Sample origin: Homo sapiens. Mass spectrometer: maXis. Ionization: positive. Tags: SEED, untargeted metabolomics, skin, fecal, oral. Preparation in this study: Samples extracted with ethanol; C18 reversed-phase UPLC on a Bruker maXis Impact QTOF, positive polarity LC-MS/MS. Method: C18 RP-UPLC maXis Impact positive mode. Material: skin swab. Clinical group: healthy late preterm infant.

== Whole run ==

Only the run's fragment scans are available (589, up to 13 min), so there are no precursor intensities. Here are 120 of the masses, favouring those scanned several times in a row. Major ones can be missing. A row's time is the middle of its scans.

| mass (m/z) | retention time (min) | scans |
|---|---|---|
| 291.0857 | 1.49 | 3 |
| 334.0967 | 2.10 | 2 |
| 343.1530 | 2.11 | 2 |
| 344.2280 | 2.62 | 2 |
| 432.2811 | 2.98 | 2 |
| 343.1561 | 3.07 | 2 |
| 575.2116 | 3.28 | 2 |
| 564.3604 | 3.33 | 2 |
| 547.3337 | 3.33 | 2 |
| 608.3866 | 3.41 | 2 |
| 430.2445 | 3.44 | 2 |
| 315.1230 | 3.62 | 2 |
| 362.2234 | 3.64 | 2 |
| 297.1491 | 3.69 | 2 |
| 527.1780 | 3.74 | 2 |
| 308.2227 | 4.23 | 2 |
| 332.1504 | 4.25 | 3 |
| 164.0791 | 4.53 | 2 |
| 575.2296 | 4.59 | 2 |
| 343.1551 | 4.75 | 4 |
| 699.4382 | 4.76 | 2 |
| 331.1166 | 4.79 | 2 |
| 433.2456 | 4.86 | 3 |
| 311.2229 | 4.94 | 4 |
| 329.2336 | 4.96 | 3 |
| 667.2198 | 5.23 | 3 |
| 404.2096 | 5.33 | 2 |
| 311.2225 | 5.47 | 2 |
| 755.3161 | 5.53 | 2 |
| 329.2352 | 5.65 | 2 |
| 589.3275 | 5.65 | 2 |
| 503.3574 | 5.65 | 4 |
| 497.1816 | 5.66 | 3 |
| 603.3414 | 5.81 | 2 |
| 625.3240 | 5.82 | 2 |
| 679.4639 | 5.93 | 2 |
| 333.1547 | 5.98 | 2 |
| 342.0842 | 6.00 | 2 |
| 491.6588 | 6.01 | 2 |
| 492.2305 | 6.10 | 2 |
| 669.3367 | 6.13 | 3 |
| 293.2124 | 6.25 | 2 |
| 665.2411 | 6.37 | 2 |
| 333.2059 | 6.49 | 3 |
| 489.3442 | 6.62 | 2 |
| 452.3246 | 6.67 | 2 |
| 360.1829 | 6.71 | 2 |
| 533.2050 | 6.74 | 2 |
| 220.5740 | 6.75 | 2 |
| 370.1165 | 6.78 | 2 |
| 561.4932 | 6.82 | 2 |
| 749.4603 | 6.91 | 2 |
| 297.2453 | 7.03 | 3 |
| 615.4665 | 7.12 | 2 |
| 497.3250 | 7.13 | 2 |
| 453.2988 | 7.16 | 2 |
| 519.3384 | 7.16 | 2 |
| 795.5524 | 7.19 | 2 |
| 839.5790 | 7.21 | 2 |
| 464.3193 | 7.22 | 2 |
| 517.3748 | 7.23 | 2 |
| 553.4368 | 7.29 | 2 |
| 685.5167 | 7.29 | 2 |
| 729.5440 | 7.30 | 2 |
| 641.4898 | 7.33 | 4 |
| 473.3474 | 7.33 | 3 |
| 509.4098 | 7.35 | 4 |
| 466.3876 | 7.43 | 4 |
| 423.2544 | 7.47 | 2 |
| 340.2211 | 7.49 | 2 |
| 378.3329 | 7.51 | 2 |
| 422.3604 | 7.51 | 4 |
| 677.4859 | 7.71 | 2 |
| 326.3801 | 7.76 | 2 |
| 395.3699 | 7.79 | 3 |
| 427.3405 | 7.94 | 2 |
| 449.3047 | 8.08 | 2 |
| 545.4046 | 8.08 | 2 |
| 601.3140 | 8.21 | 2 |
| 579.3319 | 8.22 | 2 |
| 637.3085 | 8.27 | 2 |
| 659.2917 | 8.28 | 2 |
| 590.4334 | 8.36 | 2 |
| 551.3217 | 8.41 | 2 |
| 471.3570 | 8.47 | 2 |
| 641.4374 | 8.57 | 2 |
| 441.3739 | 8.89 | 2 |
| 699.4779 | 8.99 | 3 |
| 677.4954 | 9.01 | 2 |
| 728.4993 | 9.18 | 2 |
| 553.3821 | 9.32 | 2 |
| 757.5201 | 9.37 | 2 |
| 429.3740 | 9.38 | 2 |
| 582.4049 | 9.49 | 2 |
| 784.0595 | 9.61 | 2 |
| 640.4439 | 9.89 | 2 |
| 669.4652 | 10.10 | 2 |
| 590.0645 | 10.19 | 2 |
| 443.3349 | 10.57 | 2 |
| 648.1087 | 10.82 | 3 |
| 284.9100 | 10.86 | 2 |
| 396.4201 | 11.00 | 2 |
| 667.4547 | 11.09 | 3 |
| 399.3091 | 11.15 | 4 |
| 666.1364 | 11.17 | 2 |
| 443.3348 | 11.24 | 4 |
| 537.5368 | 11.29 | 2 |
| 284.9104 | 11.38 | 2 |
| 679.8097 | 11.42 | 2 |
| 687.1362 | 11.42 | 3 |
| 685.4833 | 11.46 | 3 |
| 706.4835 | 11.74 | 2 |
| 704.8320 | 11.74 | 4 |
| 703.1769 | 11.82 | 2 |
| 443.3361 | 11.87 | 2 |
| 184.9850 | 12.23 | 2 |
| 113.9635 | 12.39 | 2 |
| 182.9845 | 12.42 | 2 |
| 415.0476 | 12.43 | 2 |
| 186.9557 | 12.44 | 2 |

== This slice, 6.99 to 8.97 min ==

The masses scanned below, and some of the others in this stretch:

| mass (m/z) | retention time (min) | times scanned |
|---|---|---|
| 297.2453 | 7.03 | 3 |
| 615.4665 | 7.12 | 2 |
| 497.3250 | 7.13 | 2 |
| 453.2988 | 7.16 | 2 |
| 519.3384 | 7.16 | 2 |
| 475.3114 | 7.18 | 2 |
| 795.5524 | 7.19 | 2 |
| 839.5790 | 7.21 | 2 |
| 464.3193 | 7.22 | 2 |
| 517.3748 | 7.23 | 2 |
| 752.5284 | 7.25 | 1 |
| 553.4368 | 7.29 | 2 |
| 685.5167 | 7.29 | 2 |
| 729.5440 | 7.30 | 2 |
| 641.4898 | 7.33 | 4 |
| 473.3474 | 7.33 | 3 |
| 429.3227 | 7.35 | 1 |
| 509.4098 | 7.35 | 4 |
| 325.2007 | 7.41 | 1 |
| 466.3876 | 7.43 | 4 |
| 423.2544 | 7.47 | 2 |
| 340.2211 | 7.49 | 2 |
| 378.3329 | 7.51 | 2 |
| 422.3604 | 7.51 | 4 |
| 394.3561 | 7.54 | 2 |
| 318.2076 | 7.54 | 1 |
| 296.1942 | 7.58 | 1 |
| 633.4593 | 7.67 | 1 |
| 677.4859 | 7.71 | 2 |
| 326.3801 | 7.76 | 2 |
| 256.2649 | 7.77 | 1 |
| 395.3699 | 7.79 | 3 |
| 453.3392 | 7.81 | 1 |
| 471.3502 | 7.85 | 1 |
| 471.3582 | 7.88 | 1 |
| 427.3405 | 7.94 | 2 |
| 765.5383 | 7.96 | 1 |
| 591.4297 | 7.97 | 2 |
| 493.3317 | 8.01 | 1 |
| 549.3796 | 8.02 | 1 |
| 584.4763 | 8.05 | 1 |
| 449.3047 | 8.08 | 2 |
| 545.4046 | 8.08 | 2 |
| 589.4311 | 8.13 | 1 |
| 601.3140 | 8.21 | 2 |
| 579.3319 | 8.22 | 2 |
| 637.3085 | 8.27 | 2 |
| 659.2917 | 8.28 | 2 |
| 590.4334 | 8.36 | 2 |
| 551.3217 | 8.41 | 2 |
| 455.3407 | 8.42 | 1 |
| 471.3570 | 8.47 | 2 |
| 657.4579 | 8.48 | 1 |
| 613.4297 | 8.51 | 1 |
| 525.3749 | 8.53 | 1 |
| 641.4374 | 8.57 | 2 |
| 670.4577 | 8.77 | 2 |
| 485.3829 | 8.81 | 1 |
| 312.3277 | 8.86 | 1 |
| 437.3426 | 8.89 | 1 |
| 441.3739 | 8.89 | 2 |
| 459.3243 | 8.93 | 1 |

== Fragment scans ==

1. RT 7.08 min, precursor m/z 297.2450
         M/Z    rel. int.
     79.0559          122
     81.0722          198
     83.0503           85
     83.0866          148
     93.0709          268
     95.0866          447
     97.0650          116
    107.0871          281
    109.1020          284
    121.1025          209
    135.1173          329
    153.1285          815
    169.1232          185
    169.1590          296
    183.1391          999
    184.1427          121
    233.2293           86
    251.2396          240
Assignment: Ion formula C18H33O3+; adduct and structure open.
Fragment ions:
79.0559 = C6H7+
83.0503 = C5H7O+
83.0866 = C6H11+
93.0709 = C7H9+
95.0866 = C7H11+
97.0650 = C6H9O+
107.0871 = C8H11+
109.1020 = C8H13+
121.1025 = C9H13+
135.1173 = C10H15+
153.1285 = C10H17O+
169.1232 = C10H17O2+
169.1590 = C11H21O+
183.1391 = C11H19O2+
233.2293 = C17H29+ (CH2O2 + H2O lost)
251.2396 = C17H31O+ (CH2O2 lost)

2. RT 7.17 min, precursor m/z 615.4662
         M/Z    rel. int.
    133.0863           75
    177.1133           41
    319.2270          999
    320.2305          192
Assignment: Ion formula C36H64NaO6+; adduct and structure open. Class: Fatty Acyls.

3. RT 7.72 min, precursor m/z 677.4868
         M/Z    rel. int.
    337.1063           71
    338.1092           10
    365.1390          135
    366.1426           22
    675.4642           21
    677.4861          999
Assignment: Best ion formula, uncertain: C34H70NaO11+. This ion alone may not settle the call.

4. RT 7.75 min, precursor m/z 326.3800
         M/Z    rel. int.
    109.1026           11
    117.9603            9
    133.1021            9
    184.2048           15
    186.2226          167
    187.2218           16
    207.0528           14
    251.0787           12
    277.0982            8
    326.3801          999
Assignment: Didecyl-dimethylammonium, CCCCCCCCCC[N+](C)(C)CCCCCCCCCC or a close isomer (C22H48N, [M]+). Class: Organonitrogen compounds.
Fragment ions:
184.2048 = C12H26N+
186.2226 = C12H28N+
326.3801 = C22H48N+ (precursor)

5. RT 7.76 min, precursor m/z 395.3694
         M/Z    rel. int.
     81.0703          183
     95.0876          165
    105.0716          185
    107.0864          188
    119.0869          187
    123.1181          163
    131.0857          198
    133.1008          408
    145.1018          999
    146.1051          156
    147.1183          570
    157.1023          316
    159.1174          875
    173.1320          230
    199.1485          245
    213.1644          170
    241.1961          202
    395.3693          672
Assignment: C29H47+; most likely C29H50O2 as [M+H-2H2O]+. No structure assigned. Class: Steroids and steroid derivatives.
Fragment ions:
81.0703 = C6H9+
95.0876 = C7H11+
105.0716 = C8H9+
107.0864 = C8H11+
119.0869 = C9H11+
123.1181 = C9H15+
131.0857 = C10H11+
133.1008 = C10H13+
145.1018 = C11H13+
147.1183 = C11H15+
157.1023 = C12H13+
159.1174 = C12H15+
173.1320 = C13H17+
199.1485 = C15H19+
213.1644 = C16H21+
241.1961 = C18H25+
395.3693 = C29H47+ (precursor)

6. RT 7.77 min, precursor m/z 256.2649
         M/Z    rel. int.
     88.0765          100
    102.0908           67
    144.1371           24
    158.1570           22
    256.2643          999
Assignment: C16H34NO+; most likely C16H33NO as [M+H]+. No structure assigned.
Fragment ions:
88.0765 = C4H10NO+
102.0908 = C5H12NO+
144.1371 = C8H18NO+
256.2643 = C16H34NO+ (precursor)

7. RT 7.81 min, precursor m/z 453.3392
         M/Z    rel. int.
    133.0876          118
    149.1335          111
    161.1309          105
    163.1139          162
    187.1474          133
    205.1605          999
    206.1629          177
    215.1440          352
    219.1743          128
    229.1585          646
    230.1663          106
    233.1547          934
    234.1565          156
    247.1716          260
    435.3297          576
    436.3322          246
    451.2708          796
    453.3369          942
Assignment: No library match. No formula scored well. Mass differences fit H2O to 435.3297. Fragments with one fitting formula: 149.1335 C11H17+.

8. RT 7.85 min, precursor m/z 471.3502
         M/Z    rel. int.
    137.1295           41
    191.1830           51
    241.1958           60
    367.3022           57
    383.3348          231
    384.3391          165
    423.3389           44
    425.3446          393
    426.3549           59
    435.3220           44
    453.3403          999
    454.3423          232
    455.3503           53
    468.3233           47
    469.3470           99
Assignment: C30H47O4+; most likely C30H46O4 as [M+H]+. No structure assigned. A better scan would help confirm this.
Fragment ions:
241.1958 = C18H25+
367.3022 = C26H39O+
383.3348 = C27H43O+ (C3H4O3 lost)
425.3446 = C29H45O2+ (CH2O2 lost)
435.3220 = C30H43O2+ (2 H2O lost)
453.3403 = C30H45O3+ (H2O lost)
Possible structures for C30H46O4 [M+H]+ (probability):
CC1(C)CCC2(C)CCC3(C)C(=CC4OC(=O)CC5(C)C(C(C)(C)C(=O)O)CCC3(C)C45)C2C1 (0.08)
enoxolone, CC1(C(=O)O)CCC2(C)CCC3(C)C(=CC(=O)C4C5(C)CCC(O)C(C)(C)C5CCC43C)C2C1 (0.03)
not listed (0.89)

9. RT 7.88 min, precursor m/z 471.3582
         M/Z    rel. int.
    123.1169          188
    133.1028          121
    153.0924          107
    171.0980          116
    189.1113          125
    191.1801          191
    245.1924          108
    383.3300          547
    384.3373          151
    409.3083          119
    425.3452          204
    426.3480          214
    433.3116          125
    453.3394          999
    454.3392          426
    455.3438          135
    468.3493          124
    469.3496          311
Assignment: Best ion formula, uncertain: C29H47N2O3+. A better scan would help confirm this.

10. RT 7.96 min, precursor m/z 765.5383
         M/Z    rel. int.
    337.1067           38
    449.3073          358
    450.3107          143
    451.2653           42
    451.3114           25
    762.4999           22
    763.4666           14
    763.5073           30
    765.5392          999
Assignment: Best ion formula, uncertain: C42H79NaO8P+. This ion alone may not settle the call.

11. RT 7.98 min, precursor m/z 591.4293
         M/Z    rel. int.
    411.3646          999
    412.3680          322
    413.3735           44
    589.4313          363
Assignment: C35H59O7+; most likely C35H58O7 as [M+H]+. No structure assigned.
Fragment ions:
411.3646 = C29H47O+
Possible structures for C35H58O7 [M+H]+ (probability):
CCC(CCC(C)C1CCC2C3C(=O)C=C4CC(OC5OC(CO)C(O)C(O)C5O)CCC4(C)C3CCC12C)C(C)C (0.47)
not listed (0.53)

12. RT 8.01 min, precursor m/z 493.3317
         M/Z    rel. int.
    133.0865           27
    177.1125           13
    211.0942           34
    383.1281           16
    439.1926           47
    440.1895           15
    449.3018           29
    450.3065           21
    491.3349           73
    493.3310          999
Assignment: Best ion formula, uncertain: C30H46NaO4+. This ion alone may not settle the call.

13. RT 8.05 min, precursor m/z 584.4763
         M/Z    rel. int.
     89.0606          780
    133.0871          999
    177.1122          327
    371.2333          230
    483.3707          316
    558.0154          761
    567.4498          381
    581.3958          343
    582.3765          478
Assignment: [M+NH4]+ of C30H62O9; a weak lead is CCCCCCCCCCCCCCOCCOCCOCCOCCOCCOCCOCCOCCO or something close to it. A better scan would help confirm this.
Fragment ions:
89.0606 = C4H9O2+
133.0871 = C6H13O3+
177.1122 = C8H17O4+
567.4498 = C30H63O9+ (NH3 lost)

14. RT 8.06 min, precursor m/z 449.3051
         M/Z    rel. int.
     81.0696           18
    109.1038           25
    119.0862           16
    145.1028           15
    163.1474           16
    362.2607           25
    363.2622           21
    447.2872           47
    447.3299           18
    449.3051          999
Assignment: C28H42NaO3+; most likely C28H42O3 as [M+Na]+. No structure assigned. This ion alone may not settle the call.
Fragment ions:
81.0696 = C6H9+
119.0862 = C9H11+
145.1028 = C11H13+
363.2622 = C24H36NaO+ (C4H6O2 lost)
449.3051 = C28H42NaO3+ (precursor)

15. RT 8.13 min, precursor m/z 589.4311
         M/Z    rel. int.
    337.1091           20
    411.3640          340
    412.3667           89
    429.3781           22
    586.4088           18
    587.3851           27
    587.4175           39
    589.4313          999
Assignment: Appears at about the same time as scan 13, and together they fit one molecule, C30H62O9, as [M+NH4]+ there and [M+Na]+ here. The ion is then C30H62NaO9+.
Fragment ions:
429.3781 = C29H49O2+
589.4313 = C30H62NaO9+ (precursor)

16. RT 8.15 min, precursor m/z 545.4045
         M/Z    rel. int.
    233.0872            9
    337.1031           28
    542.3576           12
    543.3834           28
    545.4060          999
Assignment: Best ion formula, uncertain: C28H58NaO8+. This ion alone may not settle the call.

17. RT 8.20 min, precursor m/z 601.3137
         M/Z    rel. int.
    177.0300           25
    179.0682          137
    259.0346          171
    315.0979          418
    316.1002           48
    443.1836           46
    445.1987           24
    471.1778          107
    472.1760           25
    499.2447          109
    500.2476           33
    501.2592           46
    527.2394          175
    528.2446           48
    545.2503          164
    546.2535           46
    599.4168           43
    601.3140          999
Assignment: C28H51NaO10P+; most likely C28H51O10P as [M+Na]+. No structure assigned. A better scan would help confirm this.
Fragment ions:
179.0682 = C8H12NaO3+
443.1836 = C19H33NaO8P+
471.1778 = C20H33NaO9P+
527.2394 = C24H41NaO9P+ (C4H10O lost)
545.2503 = C24H43NaO10P+ (C4H8 lost)
601.3140 = C28H51NaO10P+ (precursor)

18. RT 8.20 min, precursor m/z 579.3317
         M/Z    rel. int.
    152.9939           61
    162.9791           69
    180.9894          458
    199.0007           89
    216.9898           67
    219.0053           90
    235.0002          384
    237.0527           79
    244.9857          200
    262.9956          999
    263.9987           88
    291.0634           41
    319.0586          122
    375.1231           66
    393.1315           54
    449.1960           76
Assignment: Appears at about the same time as scan 17, and together they fit one molecule, C28H51O10P, as [M+Na]+ there and [M+H]+ here. So this ion is probably C28H52O10P+.
Fragment ions:
152.9939 = C3H6O5P+
162.9791 = C4H4O5P+
180.9894 = C4H6O6P+
216.9898 = C7H6O6P+
219.0053 = C7H8O6P+
244.9857 = C8H6O7P+
393.1315 = C16H26O9P+
449.1960 = C20H34O9P+
Possible structures for C28H51O10P [M+H]+ (probability):
CCCCOC(=O)CC(C(=O)OCCCC)P(=O)(OCCCC)C(CC(=O)OCCCC)C(=O)OCCCC (in silico) (0.13)
not listed (0.87)

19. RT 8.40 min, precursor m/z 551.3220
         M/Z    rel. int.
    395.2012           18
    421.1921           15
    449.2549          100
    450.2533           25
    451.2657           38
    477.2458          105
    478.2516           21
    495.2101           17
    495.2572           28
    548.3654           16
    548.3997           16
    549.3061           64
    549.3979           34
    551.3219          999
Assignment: Best ion formula, uncertain: C33H44FN2O4+. A better scan would help confirm this.
Fragment ions:
421.1921 = C25H26FN2O3+
449.2549 = C31H33N2O+
477.2458 = C30H34FO4+ (C3H10N2 lost)
Possible structures for C33H43FN2O4 [M+H]+ (probability):
Cc1nc2c(cc(C3CCC(C)(C)CC3)n2C)c(-c2cc(F)c3c(c2C)CCCO3)c1C(OC(C)(C)C)C(=O)O (0.27)
not listed (0.73)

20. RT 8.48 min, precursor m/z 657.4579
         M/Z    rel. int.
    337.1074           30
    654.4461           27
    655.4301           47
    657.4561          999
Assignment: Ion formula C34H66NaO10+; adduct and structure open. A better scan would help confirm this.

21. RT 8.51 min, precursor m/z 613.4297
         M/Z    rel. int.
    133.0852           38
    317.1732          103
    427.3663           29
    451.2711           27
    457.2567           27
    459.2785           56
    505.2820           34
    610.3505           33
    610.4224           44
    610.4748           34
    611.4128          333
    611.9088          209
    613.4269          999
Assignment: Best ion formula, uncertain: C32H62NaO9+. This ion alone may not settle the call.

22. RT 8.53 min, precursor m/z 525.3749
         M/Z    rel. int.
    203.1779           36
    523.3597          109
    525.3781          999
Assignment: Best ion formula, uncertain: C28H54NaO7+. A better scan would help confirm this.

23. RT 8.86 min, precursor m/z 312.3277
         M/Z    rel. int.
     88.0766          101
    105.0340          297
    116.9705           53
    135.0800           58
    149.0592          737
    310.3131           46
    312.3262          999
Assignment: Ion formula C20H42NO+; adduct and structure open. A better scan would help confirm this.

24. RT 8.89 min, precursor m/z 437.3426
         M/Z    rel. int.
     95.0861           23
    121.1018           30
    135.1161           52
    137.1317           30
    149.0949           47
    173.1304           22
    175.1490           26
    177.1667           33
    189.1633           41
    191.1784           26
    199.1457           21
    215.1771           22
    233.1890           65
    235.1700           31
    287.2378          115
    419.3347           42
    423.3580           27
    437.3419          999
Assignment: Ion formula C30H45O2+; adduct and structure open. Class: Prenol lipids.
Fragment ions:
95.0861 = C7H11+
121.1018 = C9H13+
135.1161 = C10H15+
137.1317 = C10H17+
149.0949 = C10H13O+
175.1490 = C13H19+
189.1633 = C14H21+
191.1784 = C14H23+
233.1890 = C16H25O+
235.1700 = C15H23O2+
287.2378 = C20H31O+
419.3347 = C30H43O+ (H2O lost)
437.3419 = C30H45O2+ (precursor)
Possible structures for C30H44O2 [M+H]+ (probability):
CC1CCC2(C)CCC3(C)C(=CC(=O)C4C5(C)C=CC(=O)C(C)(C)C5CCC43C)C2C1C (in silico) (0.09)
CC1(C)CCC2(C)CCC3(C)C(=CC(=O)C4C5(C)C=CC(=O)C(C)(C)C5CCC43C)C2C1 (in silico) (0.09)
not listed (0.82)

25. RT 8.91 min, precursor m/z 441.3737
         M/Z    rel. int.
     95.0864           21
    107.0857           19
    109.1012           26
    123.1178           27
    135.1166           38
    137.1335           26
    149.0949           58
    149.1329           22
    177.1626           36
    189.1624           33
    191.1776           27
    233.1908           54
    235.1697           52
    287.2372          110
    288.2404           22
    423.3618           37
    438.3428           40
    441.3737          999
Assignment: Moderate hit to 11-oxo-alpha-amyrin, CC1CCC2(C)CCC3(C)C(=CC(=O)C4C5(C)CCC(O)C(C)(C)C5CCC43C)C2C1C; C30H48O2 as [M+H]+. The formula is firmer than the structure. (Prenol lipids).
Fragment ions:
95.0864 = C7H11+
107.0857 = C8H11+
109.1012 = C8H13+
123.1178 = C9H15+
135.1166 = C10H15+
137.1335 = C10H17+
149.0949 = C10H13O+
149.1329 = C11H17+
177.1626 = C13H21+
189.1624 = C14H21+
191.1776 = C14H23+
233.1908 = C16H25O+
235.1697 = C15H23O2+
287.2372 = C20H31O+
423.3618 = C30H47O+ (H2O lost)
441.3737 = C30H49O2+ (precursor)

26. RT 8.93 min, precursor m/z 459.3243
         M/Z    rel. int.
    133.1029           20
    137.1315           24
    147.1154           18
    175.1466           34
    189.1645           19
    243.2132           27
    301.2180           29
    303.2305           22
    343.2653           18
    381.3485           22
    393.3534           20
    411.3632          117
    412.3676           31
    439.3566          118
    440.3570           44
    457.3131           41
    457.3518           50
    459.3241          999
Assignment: Ion formula C30H44NaO2+; adduct and structure open. This ion alone may not settle the call.

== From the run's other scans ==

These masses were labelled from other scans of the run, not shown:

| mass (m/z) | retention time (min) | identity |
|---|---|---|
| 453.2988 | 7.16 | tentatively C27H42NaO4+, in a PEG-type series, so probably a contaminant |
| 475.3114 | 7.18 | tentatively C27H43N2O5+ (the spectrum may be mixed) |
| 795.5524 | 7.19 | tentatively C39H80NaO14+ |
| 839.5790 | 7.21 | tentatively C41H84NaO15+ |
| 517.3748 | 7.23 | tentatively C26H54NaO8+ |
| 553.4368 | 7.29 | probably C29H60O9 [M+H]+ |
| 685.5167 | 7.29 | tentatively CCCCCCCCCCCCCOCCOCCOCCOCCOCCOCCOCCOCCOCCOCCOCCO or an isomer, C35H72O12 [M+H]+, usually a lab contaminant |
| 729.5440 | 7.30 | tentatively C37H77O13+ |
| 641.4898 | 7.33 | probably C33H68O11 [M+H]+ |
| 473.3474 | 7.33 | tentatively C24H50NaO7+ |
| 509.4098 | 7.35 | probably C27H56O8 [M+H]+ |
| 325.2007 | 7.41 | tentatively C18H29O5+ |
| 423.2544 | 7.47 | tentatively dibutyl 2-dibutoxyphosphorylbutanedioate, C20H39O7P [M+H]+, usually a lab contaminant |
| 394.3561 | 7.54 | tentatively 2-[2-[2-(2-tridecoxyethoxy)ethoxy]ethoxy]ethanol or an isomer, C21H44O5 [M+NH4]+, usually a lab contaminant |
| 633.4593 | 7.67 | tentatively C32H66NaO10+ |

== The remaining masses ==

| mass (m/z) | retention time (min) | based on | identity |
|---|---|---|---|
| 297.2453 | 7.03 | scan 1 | C18H33O3+ |
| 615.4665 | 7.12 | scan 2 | C36H64NaO6+ |
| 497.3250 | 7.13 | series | probably an ethoxylated polymer, in a series with steps of C2H4O |
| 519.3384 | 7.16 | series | probably an ethoxylated polymer, in a series with steps of C2H4O |
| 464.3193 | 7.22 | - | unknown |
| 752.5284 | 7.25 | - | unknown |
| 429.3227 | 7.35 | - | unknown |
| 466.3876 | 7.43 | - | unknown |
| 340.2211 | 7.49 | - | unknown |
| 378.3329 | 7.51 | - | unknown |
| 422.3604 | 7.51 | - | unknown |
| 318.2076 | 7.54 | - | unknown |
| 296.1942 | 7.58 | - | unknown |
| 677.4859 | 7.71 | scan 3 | tentatively C34H70NaO11+ |
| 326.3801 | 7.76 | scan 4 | Didecyl-dimethylammonium or an isomer, C22H48N [M]+, usually a lab contaminant |
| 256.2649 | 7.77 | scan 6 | probably C16H33NO [M+H]+ |
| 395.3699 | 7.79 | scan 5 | probably C29H50O2 [M+H-2H2O]+ |
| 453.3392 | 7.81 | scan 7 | unknown |
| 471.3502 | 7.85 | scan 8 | probably C30H46O4 [M+H]+ |
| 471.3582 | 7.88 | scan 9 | tentatively C29H47N2O3+ |
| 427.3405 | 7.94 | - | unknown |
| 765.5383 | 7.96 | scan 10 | tentatively C42H79NaO8P+ |
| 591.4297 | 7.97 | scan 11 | probably C35H58O7 [M+H]+ |
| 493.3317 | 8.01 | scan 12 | tentatively C30H46NaO4+ |
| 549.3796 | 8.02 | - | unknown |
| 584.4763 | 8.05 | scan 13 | tentatively CCCCCCCCCCCCCCOCCOCCOCCOCCOCCOCCOCCOCCO or an isomer, C30H62O9 [M+NH4]+, usually a lab contaminant |
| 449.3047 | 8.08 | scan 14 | probably C28H42O3 [M+Na]+ |
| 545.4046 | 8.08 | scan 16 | tentatively C28H58NaO8+ |
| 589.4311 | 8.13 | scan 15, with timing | probably [M+Na]+ of the molecule that gives 584.4763 (tentatively CCCCCCCCCCCCCCOCCOCCOCCOCCOCCOCCOCCOCCO or an isomer), usually a lab contaminant |
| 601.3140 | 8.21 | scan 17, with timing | probably [M+Na]+ of the molecule that gives 579.3319 (C28H51O10P) |
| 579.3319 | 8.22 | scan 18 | probably C28H51O10P [M+H]+ |
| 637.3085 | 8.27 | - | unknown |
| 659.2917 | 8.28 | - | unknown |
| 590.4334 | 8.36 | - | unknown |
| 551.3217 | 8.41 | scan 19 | tentatively C33H44FN2O4+ |
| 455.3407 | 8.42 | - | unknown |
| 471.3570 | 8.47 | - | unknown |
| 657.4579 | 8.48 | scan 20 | probably C34H66NaO10+ |
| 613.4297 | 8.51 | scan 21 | tentatively C32H62NaO9+ |
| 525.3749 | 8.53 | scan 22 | tentatively C28H54NaO7+ |
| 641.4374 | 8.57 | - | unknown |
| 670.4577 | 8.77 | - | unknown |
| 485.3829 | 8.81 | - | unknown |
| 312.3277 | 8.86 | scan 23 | probably C20H42NO+ |
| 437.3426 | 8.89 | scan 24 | C30H45O2+ |
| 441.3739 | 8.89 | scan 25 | tentatively 11-oxo-alpha-amyrin or an isomer, C30H48O2 [M+H]+ |
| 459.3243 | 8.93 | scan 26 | probably C30H44NaO2+ |

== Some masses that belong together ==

- At 8.05 min, 2 masses probably come from one molecule, tentatively CCCCCCCCCCCCCCOCCOCCOCCOCCOCCOCCOCCOCCO or an isomer (C30H62O9), usually a lab contaminant: 584.4763 [M+NH4]+ and 589.4311 [M+Na]+.
- At 8.22 min, 2 masses probably come from one molecule, C28H51O10P: 579.3319 [M+H]+ and 601.3140 [M+Na]+.